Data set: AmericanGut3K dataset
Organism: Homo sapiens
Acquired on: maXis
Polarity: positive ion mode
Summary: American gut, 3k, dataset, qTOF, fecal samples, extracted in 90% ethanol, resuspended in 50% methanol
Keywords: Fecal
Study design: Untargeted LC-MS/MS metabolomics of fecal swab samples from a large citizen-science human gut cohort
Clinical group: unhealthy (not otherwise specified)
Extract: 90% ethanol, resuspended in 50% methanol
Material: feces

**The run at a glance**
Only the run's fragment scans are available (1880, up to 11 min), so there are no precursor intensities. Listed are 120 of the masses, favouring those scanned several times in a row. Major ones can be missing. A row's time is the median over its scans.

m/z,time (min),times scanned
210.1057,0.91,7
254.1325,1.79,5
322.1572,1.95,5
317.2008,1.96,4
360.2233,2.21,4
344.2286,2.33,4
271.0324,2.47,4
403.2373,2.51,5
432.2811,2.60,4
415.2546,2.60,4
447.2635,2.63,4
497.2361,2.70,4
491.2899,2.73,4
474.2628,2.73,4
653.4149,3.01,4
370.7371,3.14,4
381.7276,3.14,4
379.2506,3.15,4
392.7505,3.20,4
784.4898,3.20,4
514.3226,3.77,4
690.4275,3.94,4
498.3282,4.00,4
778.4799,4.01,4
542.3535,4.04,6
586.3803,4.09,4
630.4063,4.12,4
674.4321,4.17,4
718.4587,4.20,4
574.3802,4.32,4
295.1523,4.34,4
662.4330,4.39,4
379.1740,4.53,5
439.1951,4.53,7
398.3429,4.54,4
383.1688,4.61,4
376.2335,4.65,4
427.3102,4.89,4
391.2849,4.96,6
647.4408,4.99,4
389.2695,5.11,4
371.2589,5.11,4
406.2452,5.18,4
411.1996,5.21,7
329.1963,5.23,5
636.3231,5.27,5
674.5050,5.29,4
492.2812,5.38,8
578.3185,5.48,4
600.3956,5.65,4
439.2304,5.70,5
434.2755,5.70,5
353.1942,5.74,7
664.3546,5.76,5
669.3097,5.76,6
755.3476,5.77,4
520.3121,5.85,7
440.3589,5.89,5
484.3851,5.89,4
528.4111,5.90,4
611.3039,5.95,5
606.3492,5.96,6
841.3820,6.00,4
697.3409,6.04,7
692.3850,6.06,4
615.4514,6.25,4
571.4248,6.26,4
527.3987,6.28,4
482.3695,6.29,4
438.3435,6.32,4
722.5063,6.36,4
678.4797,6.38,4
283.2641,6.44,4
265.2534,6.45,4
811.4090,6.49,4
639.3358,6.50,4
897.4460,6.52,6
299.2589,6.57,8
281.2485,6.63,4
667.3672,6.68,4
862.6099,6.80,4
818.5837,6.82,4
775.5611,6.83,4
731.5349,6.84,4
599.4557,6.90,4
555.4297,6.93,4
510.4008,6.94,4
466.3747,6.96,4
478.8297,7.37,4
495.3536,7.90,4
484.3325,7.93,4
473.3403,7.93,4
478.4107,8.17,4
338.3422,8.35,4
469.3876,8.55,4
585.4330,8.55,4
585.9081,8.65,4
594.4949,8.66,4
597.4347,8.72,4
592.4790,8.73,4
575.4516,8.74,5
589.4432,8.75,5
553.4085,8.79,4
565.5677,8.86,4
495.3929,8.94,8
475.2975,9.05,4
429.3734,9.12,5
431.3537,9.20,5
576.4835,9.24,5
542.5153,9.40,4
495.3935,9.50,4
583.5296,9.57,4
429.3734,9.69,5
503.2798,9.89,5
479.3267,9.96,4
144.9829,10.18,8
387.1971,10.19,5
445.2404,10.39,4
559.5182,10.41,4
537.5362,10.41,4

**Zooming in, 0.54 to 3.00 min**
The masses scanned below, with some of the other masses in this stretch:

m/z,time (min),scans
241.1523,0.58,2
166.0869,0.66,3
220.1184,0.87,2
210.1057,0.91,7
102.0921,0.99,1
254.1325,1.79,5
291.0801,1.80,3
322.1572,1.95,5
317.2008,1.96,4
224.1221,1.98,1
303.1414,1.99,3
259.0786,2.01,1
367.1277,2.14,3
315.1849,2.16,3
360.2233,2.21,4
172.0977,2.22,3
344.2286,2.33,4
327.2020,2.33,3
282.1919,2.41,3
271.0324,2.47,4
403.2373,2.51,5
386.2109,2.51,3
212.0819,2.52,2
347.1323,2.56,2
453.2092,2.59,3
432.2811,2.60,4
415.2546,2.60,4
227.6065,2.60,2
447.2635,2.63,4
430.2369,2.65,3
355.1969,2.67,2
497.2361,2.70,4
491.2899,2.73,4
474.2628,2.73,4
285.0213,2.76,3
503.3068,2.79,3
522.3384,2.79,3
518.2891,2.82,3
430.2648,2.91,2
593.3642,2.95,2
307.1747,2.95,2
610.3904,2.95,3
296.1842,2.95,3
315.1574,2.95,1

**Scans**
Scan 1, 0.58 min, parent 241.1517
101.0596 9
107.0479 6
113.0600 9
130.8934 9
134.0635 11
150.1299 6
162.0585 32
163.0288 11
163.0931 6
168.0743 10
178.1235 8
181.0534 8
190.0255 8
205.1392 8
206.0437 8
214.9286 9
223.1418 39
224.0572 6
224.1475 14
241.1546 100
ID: Precursor loses H2O to 223.1418. Formula: undetermined. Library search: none.

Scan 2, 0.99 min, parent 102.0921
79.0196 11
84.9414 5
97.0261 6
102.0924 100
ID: Composition C5H12NO+; not identified further. This scan alone may not settle the call.

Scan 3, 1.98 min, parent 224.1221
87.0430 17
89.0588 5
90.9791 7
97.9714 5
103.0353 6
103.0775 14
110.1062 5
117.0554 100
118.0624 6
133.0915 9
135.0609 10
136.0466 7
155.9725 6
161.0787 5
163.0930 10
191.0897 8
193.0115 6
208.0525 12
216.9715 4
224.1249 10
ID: Low-mass fragments fit 87.0430 C4H7O2+. Formula: undetermined. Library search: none.

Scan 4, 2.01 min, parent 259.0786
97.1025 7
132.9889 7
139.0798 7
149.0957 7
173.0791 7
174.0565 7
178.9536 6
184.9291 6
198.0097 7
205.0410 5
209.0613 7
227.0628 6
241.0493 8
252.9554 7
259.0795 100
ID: Ion formula probably C8H15N6S2+. This scan alone may not settle the call.

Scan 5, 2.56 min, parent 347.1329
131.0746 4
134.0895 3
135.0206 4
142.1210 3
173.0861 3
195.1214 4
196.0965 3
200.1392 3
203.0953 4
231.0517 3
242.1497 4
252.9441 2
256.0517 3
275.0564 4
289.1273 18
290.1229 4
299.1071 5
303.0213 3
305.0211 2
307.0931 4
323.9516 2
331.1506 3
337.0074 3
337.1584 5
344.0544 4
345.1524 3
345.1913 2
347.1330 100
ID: Ion formula probably C14H20N4NaO5+. Another ion of the same compound would help confirm this.

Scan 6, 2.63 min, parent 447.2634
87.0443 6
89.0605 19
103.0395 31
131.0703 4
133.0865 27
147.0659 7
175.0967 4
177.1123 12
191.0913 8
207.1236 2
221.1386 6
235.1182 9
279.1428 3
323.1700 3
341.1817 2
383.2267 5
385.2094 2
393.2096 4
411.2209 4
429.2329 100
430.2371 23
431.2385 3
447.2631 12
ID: Low-mass fragments fit 103.0395 C4H7O3+, 89.0605 C4H9O2+, 87.0443 C4H7O2+. Possible markers: 89.0605 (polyethylene glycol unit). Formula: undetermined. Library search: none.

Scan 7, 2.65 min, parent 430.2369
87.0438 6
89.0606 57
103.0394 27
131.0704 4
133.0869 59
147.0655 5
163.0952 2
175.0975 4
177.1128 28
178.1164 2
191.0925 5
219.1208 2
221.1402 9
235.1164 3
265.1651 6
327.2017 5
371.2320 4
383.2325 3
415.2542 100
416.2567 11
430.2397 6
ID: Low-mass fragments fit 103.0394 C4H7O3+, 87.0438 C4H7O2+. Formula: undetermined. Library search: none.

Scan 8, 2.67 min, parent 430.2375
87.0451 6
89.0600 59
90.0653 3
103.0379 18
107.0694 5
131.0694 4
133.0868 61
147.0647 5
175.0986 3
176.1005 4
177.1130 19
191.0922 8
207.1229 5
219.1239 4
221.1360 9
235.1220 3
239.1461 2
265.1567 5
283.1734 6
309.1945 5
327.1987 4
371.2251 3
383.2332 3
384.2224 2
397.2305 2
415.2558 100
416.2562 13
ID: Low-mass fragments fit 103.0379 C4H7O3+, 89.0600 C4H9O2+. Possible markers: 89.0600 (polyethylene glycol unit). Formula: undetermined. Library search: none.

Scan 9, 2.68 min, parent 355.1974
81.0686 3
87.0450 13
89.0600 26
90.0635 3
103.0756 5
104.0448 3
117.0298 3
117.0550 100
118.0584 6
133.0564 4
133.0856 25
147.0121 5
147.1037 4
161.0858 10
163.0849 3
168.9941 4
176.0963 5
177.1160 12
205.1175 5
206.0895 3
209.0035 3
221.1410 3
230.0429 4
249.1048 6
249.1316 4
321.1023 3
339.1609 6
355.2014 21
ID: Ion formula probably C15H31O9+. This scan alone may not settle the call.
Ranked candidates for C15H30O9 [M+H]+: 0.27 O=C(O)CCOCCOCCOCCOCCOCCOCCO; 0.11 COC(=O)COCCOCCOCCOCCOCCOCCO; 0.62 none of these
Annotated peaks: 249.1316: C11H21O6+; 117.0550: C5H9O3+; 103.0756: C5H11O2+; 89.0600: C4H9O2+

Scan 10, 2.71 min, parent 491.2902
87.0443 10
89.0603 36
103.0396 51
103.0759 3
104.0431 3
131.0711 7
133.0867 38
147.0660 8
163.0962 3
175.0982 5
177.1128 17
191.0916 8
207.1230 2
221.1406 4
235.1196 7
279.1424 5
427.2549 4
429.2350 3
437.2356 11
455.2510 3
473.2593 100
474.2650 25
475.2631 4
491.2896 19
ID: Ion formula probably C28H44O5P+. This spectrum alone may not be enough to confirm it.

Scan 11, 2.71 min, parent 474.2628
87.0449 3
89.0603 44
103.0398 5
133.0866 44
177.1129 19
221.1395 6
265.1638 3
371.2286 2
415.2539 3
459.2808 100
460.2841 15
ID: Low-mass fragments fit 89.0603 C4H9O2+. Possible markers: 89.0603 (polyethylene glycol unit). Formula: undetermined. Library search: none.

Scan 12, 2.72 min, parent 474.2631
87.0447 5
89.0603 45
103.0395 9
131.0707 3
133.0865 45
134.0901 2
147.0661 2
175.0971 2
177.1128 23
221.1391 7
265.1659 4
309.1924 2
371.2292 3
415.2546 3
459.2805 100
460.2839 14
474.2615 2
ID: Low-mass fragments fit 103.0395 C4H7O3+, 89.0603 C4H9O2+. Possible markers: 89.0603 (polyethylene glycol unit). Formula: undetermined. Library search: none.

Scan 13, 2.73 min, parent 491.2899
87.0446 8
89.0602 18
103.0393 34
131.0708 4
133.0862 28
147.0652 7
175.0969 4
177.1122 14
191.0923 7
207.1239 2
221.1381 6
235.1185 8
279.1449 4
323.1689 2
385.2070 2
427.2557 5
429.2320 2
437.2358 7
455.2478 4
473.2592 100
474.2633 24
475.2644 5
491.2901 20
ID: Ion formula probably C28H44O5P+. This spectrum alone may not be enough to confirm it.

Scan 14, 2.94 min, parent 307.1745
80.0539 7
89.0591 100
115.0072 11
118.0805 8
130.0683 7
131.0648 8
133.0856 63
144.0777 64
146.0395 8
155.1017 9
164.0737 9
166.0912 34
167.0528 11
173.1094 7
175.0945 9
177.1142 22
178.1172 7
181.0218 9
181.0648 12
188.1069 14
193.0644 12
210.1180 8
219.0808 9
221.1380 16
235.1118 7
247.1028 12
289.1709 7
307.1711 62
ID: Low-mass fragments fit 89.0591 C4H9O2+. Possible markers: 89.0591 (polyethylene glycol unit). Formula: undetermined. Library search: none.

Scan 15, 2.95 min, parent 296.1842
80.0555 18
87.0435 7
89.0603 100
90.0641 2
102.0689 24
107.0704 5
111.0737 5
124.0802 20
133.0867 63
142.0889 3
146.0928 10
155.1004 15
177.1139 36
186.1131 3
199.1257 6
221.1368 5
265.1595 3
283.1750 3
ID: Likely formula C16H25NO4 ([M+H]+, ion C16H26NO4+). This scan alone may not settle the call.
Annotated peaks: 107.0704: C4H11O3+; 87.0435: C4H7O2+

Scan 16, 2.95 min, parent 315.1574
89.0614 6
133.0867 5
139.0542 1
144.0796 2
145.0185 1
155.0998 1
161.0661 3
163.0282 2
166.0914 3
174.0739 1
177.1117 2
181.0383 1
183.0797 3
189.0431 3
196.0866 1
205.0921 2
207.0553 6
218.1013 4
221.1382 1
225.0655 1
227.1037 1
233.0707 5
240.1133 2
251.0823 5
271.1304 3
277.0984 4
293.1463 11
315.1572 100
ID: Ion formula probably C19H23O4+. This scan alone may not settle the call.

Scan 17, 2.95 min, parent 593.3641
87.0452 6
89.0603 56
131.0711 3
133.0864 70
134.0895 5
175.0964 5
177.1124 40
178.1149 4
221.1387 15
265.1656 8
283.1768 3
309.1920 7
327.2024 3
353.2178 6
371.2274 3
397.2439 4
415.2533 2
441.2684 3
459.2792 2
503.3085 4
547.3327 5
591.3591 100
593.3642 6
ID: Low-mass fragments fit 89.0603 C4H9O2+. Possible markers: 89.0603 (polyethylene glycol unit). Formula: undetermined. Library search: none.

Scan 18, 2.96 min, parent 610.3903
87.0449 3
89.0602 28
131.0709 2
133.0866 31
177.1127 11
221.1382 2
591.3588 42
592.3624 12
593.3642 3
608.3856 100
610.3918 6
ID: Low-mass fragments fit 89.0602 C4H9O2+. Possible markers: 89.0602 (polyethylene glycol unit). Formula: undetermined. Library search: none.

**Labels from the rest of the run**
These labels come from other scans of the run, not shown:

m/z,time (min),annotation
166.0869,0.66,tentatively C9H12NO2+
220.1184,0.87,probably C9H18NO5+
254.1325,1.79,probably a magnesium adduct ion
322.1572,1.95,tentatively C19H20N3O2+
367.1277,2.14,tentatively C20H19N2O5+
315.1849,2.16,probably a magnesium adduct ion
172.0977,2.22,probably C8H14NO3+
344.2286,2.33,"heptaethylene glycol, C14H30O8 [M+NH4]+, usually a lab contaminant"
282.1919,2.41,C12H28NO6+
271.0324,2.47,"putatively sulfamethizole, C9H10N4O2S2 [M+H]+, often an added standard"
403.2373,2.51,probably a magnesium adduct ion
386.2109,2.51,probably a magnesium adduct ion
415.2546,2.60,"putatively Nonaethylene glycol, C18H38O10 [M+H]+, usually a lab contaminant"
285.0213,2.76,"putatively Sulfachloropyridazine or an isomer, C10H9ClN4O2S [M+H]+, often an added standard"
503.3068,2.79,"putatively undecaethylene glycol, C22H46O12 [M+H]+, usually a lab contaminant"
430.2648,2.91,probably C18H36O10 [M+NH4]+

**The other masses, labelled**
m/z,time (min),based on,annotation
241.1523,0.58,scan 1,unassigned
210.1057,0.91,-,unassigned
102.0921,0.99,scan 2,probably C5H12NO+
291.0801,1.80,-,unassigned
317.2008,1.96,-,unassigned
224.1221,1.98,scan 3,unassigned
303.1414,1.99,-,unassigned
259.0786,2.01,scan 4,tentatively C8H15N6S2+
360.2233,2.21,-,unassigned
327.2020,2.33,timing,"probably [M+H]+ of the molecule that gives 344.2286 (heptaethylene glycol), usually a lab contaminant"
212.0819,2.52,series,"likely an ethoxylated polymer, in a series 44.026 Da apart in neutral mass"
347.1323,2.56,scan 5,tentatively C14H20N4NaO5+
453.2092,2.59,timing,"probably [M+K]+ of the molecule that gives 415.2546 (putatively Nonaethylene glycol), usually a lab contaminant"
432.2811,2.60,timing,"probably [M+NH4]+ of the molecule that gives 415.2546 (putatively Nonaethylene glycol), usually a lab contaminant"
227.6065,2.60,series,"likely an ethoxylated polymer, in a series 44.026 Da apart in neutral mass"
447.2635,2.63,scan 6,unassigned
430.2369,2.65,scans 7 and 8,unassigned
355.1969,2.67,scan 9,tentatively C15H31O9+
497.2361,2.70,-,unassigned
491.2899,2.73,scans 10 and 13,tentatively C28H44O5P+
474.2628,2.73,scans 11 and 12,unassigned
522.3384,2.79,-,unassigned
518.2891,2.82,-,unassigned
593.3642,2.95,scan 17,unassigned
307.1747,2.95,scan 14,unassigned
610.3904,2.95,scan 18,unassigned
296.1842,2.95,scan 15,probably C16H25NO4 [M+H]+
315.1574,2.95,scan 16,tentatively C19H23O4+

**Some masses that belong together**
- At 2.33 min, 2 masses probably come from one molecule, heptaethylene glycol (C14H30O8), usually a lab contaminant: 344.2286 [M+NH4]+ and 327.2020 [M+H]+.
- At 2.60 min, 3 masses probably come from one molecule, putatively Nonaethylene glycol (C18H38O10), usually a lab contaminant: 415.2546 [M+H]+, 432.2811 [M+NH4]+ and 453.2092 [M+K]+.